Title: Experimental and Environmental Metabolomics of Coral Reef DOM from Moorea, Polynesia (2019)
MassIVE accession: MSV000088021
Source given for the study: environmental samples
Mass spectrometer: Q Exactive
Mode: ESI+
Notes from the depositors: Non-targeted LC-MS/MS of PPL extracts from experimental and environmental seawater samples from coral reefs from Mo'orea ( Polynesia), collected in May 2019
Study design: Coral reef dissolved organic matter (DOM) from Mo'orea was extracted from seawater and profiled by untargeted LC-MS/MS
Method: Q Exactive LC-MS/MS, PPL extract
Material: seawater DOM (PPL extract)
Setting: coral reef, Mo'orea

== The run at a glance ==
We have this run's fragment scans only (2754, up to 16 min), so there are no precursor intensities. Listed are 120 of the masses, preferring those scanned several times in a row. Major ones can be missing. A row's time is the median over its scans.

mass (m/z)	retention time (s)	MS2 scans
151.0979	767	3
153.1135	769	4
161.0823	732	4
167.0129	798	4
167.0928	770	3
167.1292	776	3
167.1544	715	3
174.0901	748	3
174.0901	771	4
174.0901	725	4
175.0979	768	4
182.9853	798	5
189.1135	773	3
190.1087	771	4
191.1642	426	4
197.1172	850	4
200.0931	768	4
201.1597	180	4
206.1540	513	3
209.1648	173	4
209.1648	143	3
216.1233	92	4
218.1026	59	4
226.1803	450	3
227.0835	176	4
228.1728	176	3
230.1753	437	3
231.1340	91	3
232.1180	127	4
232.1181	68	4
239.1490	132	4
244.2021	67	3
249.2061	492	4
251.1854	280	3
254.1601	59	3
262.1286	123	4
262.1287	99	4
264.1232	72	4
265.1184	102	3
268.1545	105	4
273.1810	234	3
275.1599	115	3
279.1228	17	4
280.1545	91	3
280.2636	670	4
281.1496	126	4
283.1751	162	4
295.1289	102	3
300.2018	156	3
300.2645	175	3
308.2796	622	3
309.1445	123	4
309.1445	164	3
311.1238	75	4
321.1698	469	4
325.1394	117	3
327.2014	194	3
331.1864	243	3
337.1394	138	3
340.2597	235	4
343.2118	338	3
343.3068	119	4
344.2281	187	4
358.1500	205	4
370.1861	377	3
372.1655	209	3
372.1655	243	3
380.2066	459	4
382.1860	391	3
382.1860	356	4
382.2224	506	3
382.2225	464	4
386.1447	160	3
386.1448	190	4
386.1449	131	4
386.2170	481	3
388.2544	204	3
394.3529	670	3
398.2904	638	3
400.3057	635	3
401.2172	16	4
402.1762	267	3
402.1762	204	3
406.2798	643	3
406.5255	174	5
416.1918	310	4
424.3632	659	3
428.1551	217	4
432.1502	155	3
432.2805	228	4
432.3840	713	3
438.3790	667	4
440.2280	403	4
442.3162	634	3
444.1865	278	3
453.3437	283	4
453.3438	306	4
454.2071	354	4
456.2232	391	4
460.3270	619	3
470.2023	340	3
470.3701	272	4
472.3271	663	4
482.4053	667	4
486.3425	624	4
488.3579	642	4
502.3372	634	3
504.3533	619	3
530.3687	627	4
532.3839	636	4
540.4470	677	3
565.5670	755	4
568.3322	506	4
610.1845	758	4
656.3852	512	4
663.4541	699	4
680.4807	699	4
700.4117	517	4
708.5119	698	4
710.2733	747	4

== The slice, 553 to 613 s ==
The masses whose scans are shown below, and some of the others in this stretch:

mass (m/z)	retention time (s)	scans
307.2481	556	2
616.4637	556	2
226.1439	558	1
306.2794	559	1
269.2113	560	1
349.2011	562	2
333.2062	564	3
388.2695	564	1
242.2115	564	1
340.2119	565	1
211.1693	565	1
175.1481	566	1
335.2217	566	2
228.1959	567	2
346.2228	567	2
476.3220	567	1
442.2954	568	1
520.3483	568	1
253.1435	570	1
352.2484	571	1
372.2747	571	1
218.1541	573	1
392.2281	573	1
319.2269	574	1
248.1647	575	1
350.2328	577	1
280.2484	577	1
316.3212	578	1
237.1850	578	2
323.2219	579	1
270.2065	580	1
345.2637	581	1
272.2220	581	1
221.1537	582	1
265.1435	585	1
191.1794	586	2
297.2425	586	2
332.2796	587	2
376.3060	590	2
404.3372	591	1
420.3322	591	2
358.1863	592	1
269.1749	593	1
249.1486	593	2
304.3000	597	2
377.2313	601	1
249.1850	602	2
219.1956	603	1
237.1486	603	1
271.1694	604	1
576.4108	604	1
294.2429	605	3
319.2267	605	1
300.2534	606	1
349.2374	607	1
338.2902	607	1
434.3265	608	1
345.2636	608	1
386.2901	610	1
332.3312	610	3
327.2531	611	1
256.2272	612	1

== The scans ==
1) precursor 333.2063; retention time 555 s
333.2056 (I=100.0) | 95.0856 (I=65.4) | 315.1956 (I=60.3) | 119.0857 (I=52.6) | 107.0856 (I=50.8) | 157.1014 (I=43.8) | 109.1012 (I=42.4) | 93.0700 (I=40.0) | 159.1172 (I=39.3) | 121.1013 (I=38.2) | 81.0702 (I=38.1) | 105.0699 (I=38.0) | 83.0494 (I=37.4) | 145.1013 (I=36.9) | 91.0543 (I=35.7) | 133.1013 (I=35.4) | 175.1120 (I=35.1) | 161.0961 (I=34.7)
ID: The ion is C20H29O4+.
Fragment ions: 81.0702 C6H9+; 83.0494 C5H7O+; 91.0543 C7H7+; 93.0700 C7H9+; 95.0856 C7H11+; 105.0699 C8H9+; 107.0856 C8H11+; 109.1012 C8H13+; 119.0857 C9H11+; 121.1013 C9H13+; 133.1013 C10H13+; 145.1013 C11H13+ (loss of C9H16O4); 157.1014 C12H13+ (loss of C8H16O4); 159.1172 C12H15+ (loss of C8H14O4); 161.0961 C11H13O+ (loss of C9H16O3); 175.1120 C12H15O+ (loss of C8H14O3); 315.1956 C20H27O3+ (loss of H2O); 333.2056 C20H29O4+ (precursor)

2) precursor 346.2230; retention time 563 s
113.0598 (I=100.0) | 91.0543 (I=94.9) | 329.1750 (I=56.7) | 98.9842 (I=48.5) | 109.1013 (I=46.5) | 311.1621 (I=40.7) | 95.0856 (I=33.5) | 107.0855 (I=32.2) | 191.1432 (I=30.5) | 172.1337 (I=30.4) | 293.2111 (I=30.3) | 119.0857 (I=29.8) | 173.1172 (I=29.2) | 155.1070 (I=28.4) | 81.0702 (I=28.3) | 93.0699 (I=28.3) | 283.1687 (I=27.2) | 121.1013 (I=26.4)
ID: The ion is C17H32NO6+. This scan alone may not settle the call.
Fragment ions: 81.0702 C6H9+; 91.0543 C7H7+; 93.0699 C7H9+; 95.0856 C7H11+; 107.0855 C8H11+; 109.1013 C8H13+; 113.0598 C6H9O2+; 119.0857 C9H11+; 121.1013 C9H13+; 155.1070 C9H15O2+ (loss of C8H17NO4); 172.1337 C9H18NO2+ (loss of C8H14O4); 173.1172 C9H17O3+ (loss of C8H15NO3)

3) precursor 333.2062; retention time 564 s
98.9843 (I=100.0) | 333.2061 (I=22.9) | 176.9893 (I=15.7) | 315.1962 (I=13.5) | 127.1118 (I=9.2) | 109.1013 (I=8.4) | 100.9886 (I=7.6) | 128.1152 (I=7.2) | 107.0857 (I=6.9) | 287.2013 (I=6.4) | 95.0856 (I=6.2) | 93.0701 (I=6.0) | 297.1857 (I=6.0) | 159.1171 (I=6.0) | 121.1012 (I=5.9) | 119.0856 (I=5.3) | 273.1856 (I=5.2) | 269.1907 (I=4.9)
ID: The ion is C20H29O4+. Much of the strong signal is not assigned to this ion.

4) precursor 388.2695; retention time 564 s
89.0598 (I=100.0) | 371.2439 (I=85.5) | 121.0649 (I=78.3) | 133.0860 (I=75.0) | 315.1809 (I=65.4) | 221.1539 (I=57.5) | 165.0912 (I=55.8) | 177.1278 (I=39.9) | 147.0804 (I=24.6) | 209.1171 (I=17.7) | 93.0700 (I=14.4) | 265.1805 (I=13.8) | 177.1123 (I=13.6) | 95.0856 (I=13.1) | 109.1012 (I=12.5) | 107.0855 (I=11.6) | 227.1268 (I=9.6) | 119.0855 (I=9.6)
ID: Ion C20H38NO6+, likely [M+NH4]+ of C20H34O6; structure open.
Fragment ions: 89.0598 C4H9O2+; 93.0700 C7H9+; 95.0856 C7H11+; 107.0855 C8H11+; 109.1012 C8H13+; 119.0855 C9H11+; 121.0649 C8H9O+; 133.0860 C6H13O3+; 147.0804 C10H11O+; 165.0912 C10H13O2+; 177.1123 C8H17O4+; 177.1278 C12H17O+; 209.1171 C12H17O3+; 315.1809 C16H27O6+ (loss of C4H11N); 371.2439 C20H35O6+ (loss of NH3)
Chance of each structure for C20H34O6 [M+NH4]+: CC(C)(C)c1ccc(OCCOCCOCCOCCOCCO)cc1 (in silico) 16%; something else 84%

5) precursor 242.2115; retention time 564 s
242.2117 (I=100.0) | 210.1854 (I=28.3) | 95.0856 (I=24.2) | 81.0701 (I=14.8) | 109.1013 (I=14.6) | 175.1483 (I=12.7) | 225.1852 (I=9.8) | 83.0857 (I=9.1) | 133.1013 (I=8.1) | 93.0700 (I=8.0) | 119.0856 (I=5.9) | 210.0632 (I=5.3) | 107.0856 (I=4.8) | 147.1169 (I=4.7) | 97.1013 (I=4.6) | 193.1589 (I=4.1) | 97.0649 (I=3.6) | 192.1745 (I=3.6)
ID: The ion is C14H28NO2+.
Fragment ions: 81.0701 C6H9+ (loss of C8H19NO2); 83.0857 C6H11+ (loss of C8H17NO2); 93.0700 C7H9+; 95.0856 C7H11+ (loss of C7H17NO2); 97.0649 C6H9O+ (loss of C8H19NO); 97.1013 C7H13+ (loss of C7H15NO2); 107.0856 C8H11+; 109.1013 C8H13+ (loss of C6H15NO2); 119.0856 C9H11+; 133.1013 C10H13+; 147.1169 C11H15+; 175.1483 C13H19+; 192.1745 C13H22N+; 193.1589 C13H21O+; 210.1854 C13H24NO+ (loss of CH4O); 225.1852 C14H25O2+ (loss of NH3); 242.2117 C14H28NO2+ (precursor)

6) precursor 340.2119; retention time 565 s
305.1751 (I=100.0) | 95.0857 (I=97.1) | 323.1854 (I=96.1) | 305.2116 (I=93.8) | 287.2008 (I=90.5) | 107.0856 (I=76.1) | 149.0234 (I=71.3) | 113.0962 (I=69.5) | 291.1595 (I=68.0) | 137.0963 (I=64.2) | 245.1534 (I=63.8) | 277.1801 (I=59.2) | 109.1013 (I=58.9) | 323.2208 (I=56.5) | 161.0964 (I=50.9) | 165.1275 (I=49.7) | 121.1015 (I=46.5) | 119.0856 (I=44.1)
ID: Ion C18H30NO5+, likely [M+NH4]+ of C18H26O5; structure open.
Fragment ions: 95.0857 C7H11+; 107.0856 C8H11+; 109.1013 C8H13+; 113.0962 C7H13O+; 119.0856 C9H11+; 121.1015 C9H13+; 137.0963 C9H13O+; 149.0234 C8H5O3+; 161.0964 C11H13O+ (loss of C7H17NO4); 165.1275 C11H17O+ (loss of C7H13NO4); 245.1534 C16H21O2+; 277.1801 C17H25O3+ (loss of CH5NO2); 291.1595 C17H23O4+; 305.1751 C18H25O4+ (loss of H2O + NH3); 323.1854 C18H27O5+ (loss of NH3)

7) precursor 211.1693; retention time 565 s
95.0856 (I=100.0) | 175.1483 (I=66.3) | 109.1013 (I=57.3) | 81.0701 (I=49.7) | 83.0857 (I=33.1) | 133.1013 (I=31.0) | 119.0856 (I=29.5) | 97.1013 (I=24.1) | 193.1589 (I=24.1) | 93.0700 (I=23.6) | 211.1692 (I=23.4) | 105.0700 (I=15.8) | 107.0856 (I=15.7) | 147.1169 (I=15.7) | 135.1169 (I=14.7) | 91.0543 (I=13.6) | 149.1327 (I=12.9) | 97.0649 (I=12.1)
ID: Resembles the [M+H-H2O]+ spectrum of 3-hydroxylauric acid (CCCCCCCCCC(O)CC(=O)O, m/z 199.1693); the precursor differs by +C. That gives C13H23O2+. Treat the relationship as a lead only.
Fragment ions: 81.0701 C6H9+ (loss of C7H14O2); 83.0857 C6H11+ (loss of C7H12O2); 91.0543 C7H7+; 93.0700 C7H9+ (loss of C6H14O2); 95.0856 C7H11+ (loss of C6H12O2); 97.0649 C6H9O+ (loss of C7H14O); 97.1013 C7H13+ (loss of C6H10O2); 105.0700 C8H9+; 107.0856 C8H11+ (loss of C5H12O2); 109.1013 C8H13+ (loss of C5H10O2); 133.1013 C10H13+; 135.1169 C10H15+ (loss of C3H8O2); 147.1169 C11H15+; 149.1327 C11H17+ (loss of C2H6O2); 175.1483 C13H19+ (loss of 2 H2O); 193.1589 C13H21O+ (loss of H2O); 211.1692 C13H23O2+ (precursor)

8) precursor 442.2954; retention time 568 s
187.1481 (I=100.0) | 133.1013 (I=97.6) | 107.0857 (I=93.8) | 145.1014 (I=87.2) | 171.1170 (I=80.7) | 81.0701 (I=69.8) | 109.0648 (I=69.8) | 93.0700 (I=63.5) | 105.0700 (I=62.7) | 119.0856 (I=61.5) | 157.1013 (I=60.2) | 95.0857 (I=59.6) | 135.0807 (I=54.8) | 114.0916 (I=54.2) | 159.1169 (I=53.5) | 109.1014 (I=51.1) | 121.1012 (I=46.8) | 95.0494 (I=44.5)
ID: The ion is C27H40NO4+.
Fragment ions: 81.0701 C6H9+; 93.0700 C7H9+; 95.0494 C6H7O+; 95.0857 C7H11+; 105.0700 C8H9+; 107.0857 C8H11+; 109.0648 C7H9O+; 109.1014 C8H13+; 114.0916 C6H12NO+; 119.0856 C9H11+; 121.1012 C9H13+; 133.1013 C10H13+; 135.0807 C9H11O+; 145.1014 C11H13+; 157.1013 C12H13+; 159.1169 C12H15+; 171.1170 C13H15+; 187.1481 C14H19+

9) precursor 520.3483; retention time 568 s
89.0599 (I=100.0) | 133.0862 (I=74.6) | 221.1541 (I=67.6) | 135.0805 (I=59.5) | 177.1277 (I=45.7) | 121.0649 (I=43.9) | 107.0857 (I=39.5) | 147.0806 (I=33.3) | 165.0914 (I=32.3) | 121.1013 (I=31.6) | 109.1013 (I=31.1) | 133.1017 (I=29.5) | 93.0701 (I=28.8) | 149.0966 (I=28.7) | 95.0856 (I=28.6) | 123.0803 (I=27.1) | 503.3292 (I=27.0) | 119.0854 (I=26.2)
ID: Ion C26H50NO9+, likely [M+NH4]+ of C26H46O9; structure open.
Fragment ions: 89.0599 C4H9O2+; 93.0701 C7H9+; 95.0856 C7H11+; 107.0857 C8H11+; 109.1013 C8H13+; 119.0854 C9H11+; 121.0649 C8H9O+; 121.1013 C9H13+; 123.0803 C8H11O+; 133.0862 C6H13O3+; 133.1017 C10H13+; 135.0805 C9H11O+; 147.0806 C10H11O+; 149.0966 C10H13O+; 165.0914 C10H13O2+; 177.1277 C12H17O+; 221.1541 C14H21O2+

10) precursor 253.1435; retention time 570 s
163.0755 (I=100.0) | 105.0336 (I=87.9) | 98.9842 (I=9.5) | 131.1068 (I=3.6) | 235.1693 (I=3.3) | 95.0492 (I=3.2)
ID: Ion C14H21O4+, likely [M+H]+ of C14H20O4; structure open. Class: Benzene and substituted derivatives.
Fragment ions: 105.0336 C7H5O+ (loss of C7H16O3); 163.0755 C10H11O2+ (loss of C4H10O2)

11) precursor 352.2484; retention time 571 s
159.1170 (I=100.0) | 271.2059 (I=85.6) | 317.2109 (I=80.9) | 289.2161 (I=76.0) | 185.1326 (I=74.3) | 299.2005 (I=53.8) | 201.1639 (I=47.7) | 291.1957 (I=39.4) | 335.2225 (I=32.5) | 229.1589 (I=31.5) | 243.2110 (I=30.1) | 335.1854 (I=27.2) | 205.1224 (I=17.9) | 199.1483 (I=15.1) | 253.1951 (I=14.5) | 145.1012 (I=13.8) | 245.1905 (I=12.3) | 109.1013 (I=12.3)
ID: Ion C20H34NO4+, likely [M+NH4]+ of C20H30O4; structure open.
Fragment ions: 109.1013 C8H13+; 145.1012 C11H13+; 159.1170 C12H15+ (loss of C8H19NO4); 185.1326 C14H17+; 201.1639 C15H21+ (loss of C5H13NO4); 205.1224 C13H17O2+ (loss of C7H17NO2); 243.2110 C18H27+ (loss of C2H7NO4); 245.1905 C17H25O+ (loss of C3H9NO3); 253.1951 C19H25+; 271.2059 C19H27O+; 289.2161 C19H29O2+ (loss of CH5NO2); 291.1957 C18H27O3+ (loss of C2H7NO); 299.2005 C20H27O2+ (loss of 2 H2O + NH3); 317.2109 C20H29O3+ (loss of H2O + NH3); 335.2225 C20H31O4+ (loss of NH3)

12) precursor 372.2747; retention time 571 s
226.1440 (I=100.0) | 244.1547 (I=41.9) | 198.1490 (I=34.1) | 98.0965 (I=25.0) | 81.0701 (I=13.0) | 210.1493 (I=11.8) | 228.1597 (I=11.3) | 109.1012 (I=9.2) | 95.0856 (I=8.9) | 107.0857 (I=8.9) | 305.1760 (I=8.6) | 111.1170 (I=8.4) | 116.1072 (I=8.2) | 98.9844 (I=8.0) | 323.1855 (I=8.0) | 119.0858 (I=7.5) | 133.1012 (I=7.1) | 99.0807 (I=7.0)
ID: The ion is C20H38NO5+.
Fragment ions: 81.0701 C6H9+; 95.0856 C7H11+; 98.0965 C6H12N+; 99.0807 C6H11O+; 107.0857 C8H11+; 109.1012 C8H13+; 111.1170 C8H15+; 116.1072 C6H14NO+; 119.0858 C9H11+; 133.1012 C10H13+; 198.1490 C11H20NO2+ (loss of C9H18O3); 210.1493 C12H20NO2+ (loss of C8H18O3); 226.1440 C12H20NO3+ (loss of C8H18O2); 228.1597 C12H22NO3+ (loss of C8H16O2); 244.1547 C12H22NO4+ (loss of C8H16O)

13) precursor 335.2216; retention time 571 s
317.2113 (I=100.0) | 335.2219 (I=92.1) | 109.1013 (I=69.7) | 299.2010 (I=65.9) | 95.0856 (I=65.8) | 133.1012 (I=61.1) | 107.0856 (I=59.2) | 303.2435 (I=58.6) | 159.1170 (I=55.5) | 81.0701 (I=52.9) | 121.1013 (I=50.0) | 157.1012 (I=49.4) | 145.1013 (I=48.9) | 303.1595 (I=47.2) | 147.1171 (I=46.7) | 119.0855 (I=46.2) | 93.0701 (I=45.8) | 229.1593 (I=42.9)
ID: Elutes with scan 11, and the two masses fit one molecule, C20H30O4, as [M+NH4]+ there and [M+H]+ here. So this ion is probably C20H31O4+.
Fragment ions: 81.0701 C6H9+; 93.0701 C7H9+; 95.0856 C7H11+; 107.0856 C8H11+; 109.1013 C8H13+; 119.0855 C9H11+; 121.1013 C9H13+; 133.1012 C10H13+; 145.1013 C11H13+ (loss of C9H18O4); 147.1171 C11H15+ (loss of C9H16O4); 157.1012 C12H13+ (loss of C8H18O4); 159.1170 C12H15+ (loss of C8H16O4); 229.1593 C16H21O+ (loss of C4H10O3); 299.2010 C20H27O2+ (loss of 2 H2O); 317.2113 C20H29O3+ (loss of H2O); 335.2219 C20H31O4+ (precursor)

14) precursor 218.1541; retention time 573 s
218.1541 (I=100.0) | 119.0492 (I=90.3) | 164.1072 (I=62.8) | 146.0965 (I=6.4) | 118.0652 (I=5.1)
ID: Ion C14H20NO+, likely [M+H]+ of C14H19NO; structure open.
Fragment ions: 118.0652 C8H8N+ (loss of C6H12O); 119.0492 C8H7O+ (loss of C6H13N); 146.0965 C10H12N+ (loss of C4H8O); 164.1072 C10H14NO+ (loss of C4H6); 218.1541 C14H20NO+ (precursor)

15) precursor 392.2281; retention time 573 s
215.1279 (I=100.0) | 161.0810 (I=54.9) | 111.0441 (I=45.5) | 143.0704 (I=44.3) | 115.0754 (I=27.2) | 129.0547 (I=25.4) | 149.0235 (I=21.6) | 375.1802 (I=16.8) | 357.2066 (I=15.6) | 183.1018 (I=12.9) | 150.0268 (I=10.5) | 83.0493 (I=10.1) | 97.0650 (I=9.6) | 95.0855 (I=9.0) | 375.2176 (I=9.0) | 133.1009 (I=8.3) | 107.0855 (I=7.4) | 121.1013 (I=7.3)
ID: Ion C18H34NO8+, likely [M+NH4]+ of C18H30O8; structure open.
Fragment ions: 83.0493 C5H7O+; 95.0855 C7H11+; 97.0650 C6H9O+; 107.0855 C8H11+; 111.0441 C6H7O2+; 115.0754 C6H11O2+; 121.1013 C9H13+; 129.0547 C6H9O3+; 133.1009 C10H13+; 143.0704 C7H11O3+; 149.0235 C8H5O3+; 161.0810 C7H13O4+; 183.1018 C10H15O3+; 215.1279 C11H19O4+ (loss of C7H15NO4)

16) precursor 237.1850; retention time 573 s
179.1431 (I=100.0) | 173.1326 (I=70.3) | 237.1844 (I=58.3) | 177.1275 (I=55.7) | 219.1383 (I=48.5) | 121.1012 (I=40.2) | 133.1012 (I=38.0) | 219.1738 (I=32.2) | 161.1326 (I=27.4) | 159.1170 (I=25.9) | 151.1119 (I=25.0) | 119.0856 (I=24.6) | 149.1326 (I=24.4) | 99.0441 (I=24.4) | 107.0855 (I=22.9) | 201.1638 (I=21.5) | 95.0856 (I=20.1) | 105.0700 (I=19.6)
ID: Ion C15H25O2+, likely [M+H]+ of C15H24O2; structure open.
Fragment ions: 95.0856 C7H11+ (loss of C8H14O2); 99.0441 C5H7O2+ (loss of C10H18); 105.0700 C8H9+ (loss of C7H16O2); 107.0855 C8H11+ (loss of C7H14O2); 119.0856 C9H11+ (loss of C6H14O2); 121.1012 C9H13+ (loss of C6H12O2); 133.1012 C10H13+ (loss of C5H12O2); 149.1326 C11H17+ (loss of C4H8O2); 151.1119 C10H15O+ (loss of C5H10O); 159.1170 C12H15+; 161.1326 C12H17+ (loss of C3H8O2); 173.1326 C13H17+; 177.1275 C12H17O+ (loss of C3H8O); 179.1431 C12H19O+ (loss of C3H6O); 201.1638 C15H21+ (loss of 2 H2O); 219.1738 C15H23O+ (loss of H2O); 237.1844 C15H25O2+ (precursor)

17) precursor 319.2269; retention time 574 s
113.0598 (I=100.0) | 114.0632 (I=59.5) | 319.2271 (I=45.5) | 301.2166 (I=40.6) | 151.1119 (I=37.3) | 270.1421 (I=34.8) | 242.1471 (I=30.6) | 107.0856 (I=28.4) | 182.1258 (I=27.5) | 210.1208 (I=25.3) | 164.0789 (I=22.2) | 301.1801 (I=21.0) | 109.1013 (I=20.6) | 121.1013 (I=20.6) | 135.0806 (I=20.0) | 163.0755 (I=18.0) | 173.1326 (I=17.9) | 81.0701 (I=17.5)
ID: The ion is C20H31O3+.
Fragment ions: 81.0701 C6H9+; 107.0856 C8H11+; 109.1013 C8H13+; 113.0598 C6H9O2+; 121.1013 C9H13+ (loss of C11H18O3); 135.0806 C9H11O+ (loss of C11H20O2); 151.1119 C10H15O+ (loss of C10H16O2); 163.0755 C10H11O2+ (loss of C10H20O); 173.1326 C13H17+ (loss of C7H14O3); 301.2166 C20H29O2+ (loss of H2O); 319.2271 C20H31O3+ (precursor)

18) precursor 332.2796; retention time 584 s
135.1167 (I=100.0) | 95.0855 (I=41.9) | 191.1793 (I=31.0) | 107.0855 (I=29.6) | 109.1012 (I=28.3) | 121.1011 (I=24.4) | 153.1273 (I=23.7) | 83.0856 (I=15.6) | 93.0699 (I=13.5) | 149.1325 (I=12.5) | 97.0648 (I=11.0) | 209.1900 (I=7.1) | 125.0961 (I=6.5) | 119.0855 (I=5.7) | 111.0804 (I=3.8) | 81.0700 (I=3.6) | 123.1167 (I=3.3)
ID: Ion C18H38NO4+, likely [M+NH4]+ of C18H34O4; structure open.
Fragment ions: 83.0856 C6H11+; 93.0699 C7H9+; 95.0855 C7H11+; 97.0648 C6H9O+; 107.0855 C8H11+; 109.1012 C8H13+; 119.0855 C9H11+; 121.1011 C9H13+; 125.0961 C8H13O+; 135.1167 C10H15+; 149.1325 C11H17+; 153.1273 C10H17O+
Chance of each structure for C18H34O4 [M+NH4]+: CC(C)CC(C)(C#CC(C)(CC(C)C)OCCO)OCCO 29%; something else 71%

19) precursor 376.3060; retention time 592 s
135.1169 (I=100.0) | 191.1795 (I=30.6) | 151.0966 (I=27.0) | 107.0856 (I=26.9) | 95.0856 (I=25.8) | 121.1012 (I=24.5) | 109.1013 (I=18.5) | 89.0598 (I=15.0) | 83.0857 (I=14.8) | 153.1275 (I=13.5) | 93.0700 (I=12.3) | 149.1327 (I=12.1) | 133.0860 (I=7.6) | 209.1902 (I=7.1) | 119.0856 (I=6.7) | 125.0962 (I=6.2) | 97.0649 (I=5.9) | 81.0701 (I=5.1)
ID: Ion C20H42NO5+, likely [M+NH4]+ of C20H38O5; structure open.
Fragment ions: 81.0701 C6H9+; 83.0857 C6H11+; 93.0700 C7H9+; 95.0856 C7H11+; 97.0649 C6H9O+; 107.0856 C8H11+; 109.1013 C8H13+; 119.0856 C9H11+; 121.1012 C9H13+; 125.0962 C8H13O+; 135.1169 C10H15+; 149.1327 C11H17+; 151.0966 C6H15O4+; 153.1275 C10H17O+; 191.1795 C14H23+

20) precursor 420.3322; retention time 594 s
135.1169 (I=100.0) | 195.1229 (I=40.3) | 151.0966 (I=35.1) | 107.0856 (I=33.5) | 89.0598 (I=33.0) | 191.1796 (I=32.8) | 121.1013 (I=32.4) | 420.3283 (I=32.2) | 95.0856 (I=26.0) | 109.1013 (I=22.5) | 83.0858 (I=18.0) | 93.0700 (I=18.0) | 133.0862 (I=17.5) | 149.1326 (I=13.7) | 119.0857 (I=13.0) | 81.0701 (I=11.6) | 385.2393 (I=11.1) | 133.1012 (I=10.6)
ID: Ion C22H46NO6+, likely [M+NH4]+ of C22H42O6; structure open.
Fragment ions: 81.0701 C6H9+; 83.0858 C6H11+; 93.0700 C7H9+; 95.0856 C7H11+; 107.0856 C8H11+; 109.1013 C8H13+; 119.0857 C9H11+; 121.1013 C9H13+; 133.1012 C10H13+; 135.1169 C10H15+; 149.1326 C11H17+; 151.0966 C6H15O4+; 191.1796 C14H23+; 195.1229 C8H19O5+; 420.3283 C22H46NO6+ (precursor)

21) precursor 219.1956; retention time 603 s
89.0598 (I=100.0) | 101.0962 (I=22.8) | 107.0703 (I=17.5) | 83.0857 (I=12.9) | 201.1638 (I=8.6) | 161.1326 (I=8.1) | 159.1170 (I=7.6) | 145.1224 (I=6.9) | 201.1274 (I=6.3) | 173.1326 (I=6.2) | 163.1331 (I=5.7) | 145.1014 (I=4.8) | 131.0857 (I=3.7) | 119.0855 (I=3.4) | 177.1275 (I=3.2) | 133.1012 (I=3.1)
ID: [M+H]+ of C12H26O3; a weak lead is 1-[2-(2-butoxyethoxy)ethoxy]butane, CCCCOCCOCCOCCCC or something close to it.
Fragment ions: 83.0857 C6H11+; 101.0962 C6H13O+ (loss of C6H14O2); 107.0703 C4H11O3+ (loss of C8H16); 145.1224 C8H17O2+ (loss of C4H10O); 163.1331 C8H19O3+ (loss of C4H8)

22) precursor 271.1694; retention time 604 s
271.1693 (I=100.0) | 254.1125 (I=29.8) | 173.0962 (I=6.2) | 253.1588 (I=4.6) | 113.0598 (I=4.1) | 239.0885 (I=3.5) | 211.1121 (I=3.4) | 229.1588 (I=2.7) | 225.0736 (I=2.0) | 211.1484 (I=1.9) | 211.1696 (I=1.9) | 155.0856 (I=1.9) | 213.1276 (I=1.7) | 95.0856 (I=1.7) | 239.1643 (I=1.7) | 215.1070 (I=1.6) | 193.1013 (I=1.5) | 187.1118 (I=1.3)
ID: The ion is C18H23O2+.

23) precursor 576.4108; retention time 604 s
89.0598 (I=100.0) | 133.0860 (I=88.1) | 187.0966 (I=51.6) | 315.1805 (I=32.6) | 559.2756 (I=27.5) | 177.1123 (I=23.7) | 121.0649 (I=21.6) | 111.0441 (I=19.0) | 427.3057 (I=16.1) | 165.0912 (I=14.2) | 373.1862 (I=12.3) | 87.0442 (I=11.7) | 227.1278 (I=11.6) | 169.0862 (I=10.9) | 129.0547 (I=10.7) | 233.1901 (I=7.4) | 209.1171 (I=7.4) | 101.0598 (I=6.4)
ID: Ion C30H58NO9+, likely [M+NH4]+ of C30H54O9; structure open.
Fragment ions: 87.0442 C4H7O2+; 89.0598 C4H9O2+; 101.0598 C5H9O2+; 111.0441 C6H7O2+; 121.0649 C8H9O+; 129.0547 C6H9O3+; 133.0860 C6H13O3+; 165.0912 C10H13O2+; 169.0862 C9H13O3+; 177.1123 C8H17O4+; 187.0966 C9H15O4+; 209.1171 C12H17O3+; 227.1278 C12H19O4+; 233.1901 C16H25O+; 315.1805 C16H27O6+; 427.3057 C24H43O6+ (loss of C6H15NO3)
Chance of each structure for C30H54O9 [M+NH4]+: Anapoe-X-114, CC(C)(C)CC(C)(C)c1ccc(OCCOCCOCCOCCOCCOCCOCCOCCO)cc1 13%; CCCCCCCCc1ccc(OCCOCCOCCOCCOCCOCCOCCOCCO)cc1 9%; something else 78%

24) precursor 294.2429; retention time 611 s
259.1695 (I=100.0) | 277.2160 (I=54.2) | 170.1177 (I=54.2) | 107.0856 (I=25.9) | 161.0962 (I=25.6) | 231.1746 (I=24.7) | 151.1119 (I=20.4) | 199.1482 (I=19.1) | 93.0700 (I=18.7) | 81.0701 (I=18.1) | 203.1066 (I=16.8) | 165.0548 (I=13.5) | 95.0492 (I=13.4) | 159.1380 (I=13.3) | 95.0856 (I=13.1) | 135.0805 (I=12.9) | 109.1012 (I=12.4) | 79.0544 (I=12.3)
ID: The ion is C18H32NO2+.
Fragment ions: 79.0544 C6H7+; 81.0701 C6H9+; 93.0700 C7H9+; 95.0492 C6H7O+ (loss of C12H25NO); 95.0856 C7H11+ (loss of C11H21NO2); 107.0856 C8H11+ (loss of C10H21NO2); 109.1012 C8H13+ (loss of C10H19NO2); 135.0805 C9H11O+ (loss of C9H21NO); 151.1119 C10H15O+ (loss of C8H17NO); 159.1380 C9H19O2+ (loss of C9H13N); 161.0962 C11H13O+; 170.1177 C9H16NO2+ (loss of C9H16); 199.1482 C15H19+; 231.1746 C16H23O+; 277.2160 C18H29O2+ (loss of NH3)

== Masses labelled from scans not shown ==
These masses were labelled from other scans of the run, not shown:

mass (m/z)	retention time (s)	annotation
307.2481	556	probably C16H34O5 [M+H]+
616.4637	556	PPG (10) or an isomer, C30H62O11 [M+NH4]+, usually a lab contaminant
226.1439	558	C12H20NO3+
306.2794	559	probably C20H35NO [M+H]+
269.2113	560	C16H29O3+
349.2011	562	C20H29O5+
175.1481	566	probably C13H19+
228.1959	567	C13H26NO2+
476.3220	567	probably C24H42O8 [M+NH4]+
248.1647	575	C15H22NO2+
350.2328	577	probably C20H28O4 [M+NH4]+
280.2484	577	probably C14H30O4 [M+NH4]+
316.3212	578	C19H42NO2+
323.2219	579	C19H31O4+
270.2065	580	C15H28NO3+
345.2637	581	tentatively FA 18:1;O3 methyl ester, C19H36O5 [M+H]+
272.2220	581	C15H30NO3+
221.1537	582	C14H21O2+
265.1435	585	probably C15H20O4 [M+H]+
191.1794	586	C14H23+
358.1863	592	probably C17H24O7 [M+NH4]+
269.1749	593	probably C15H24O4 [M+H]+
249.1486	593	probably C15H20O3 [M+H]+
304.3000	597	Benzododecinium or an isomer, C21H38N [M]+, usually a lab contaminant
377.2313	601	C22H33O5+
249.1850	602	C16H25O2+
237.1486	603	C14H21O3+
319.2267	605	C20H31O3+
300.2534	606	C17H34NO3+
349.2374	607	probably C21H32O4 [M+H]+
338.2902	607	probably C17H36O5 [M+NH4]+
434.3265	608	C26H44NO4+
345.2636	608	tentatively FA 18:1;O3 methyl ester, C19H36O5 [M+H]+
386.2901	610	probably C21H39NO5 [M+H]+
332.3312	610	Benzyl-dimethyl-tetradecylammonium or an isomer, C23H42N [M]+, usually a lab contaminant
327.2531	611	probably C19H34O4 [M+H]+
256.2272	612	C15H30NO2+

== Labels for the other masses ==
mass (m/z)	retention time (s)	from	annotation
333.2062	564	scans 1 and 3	C20H29O4+
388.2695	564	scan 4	probably C20H34O6 [M+NH4]+
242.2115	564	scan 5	C14H28NO2+
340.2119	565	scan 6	probably C18H26O5 [M+NH4]+
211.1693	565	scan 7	C13H23O2+
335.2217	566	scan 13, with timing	probably [M+H]+ of the molecule that gives 352.2484 (C20H30O4)
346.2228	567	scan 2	probably C17H32NO6+
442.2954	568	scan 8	C27H40NO4+
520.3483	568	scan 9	probably C26H46O9 [M+NH4]+
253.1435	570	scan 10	probably C14H20O4 [M+H]+
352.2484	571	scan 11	probably C20H30O4 [M+NH4]+
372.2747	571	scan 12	C20H38NO5+
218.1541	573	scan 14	probably C14H19NO [M+H]+
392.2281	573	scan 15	probably C18H30O8 [M+NH4]+
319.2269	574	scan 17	C20H31O3+
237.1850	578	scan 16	probably C15H24O2 [M+H]+
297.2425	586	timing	probably [M+H-H2O]+ of the molecule that gives 332.2796 (C18H34O4)
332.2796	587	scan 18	probably C18H34O4 [M+NH4]+
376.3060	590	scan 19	probably C20H38O5 [M+NH4]+
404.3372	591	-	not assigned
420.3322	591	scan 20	probably C22H42O6 [M+NH4]+
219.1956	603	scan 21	tentatively 1-[2-(2-butoxyethoxy)ethoxy]butane or an isomer, C12H26O3 [M+H]+, usually a lab contaminant
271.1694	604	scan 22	probably C18H23O2+
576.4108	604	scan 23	probably C30H54O9 [M+NH4]+, in a PEG-type series, so probably a contaminant
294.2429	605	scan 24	C18H32NO2+

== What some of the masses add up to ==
- At 571 s, 2 masses probably come from one molecule, C20H30O4: 352.2484 [M+NH4]+ and 335.2217 [M+H]+.
- At 587 s, 2 masses probably come from one molecule, C18H34O4: 332.2796 [M+NH4]+ and 297.2425 [M+H-H2O]+.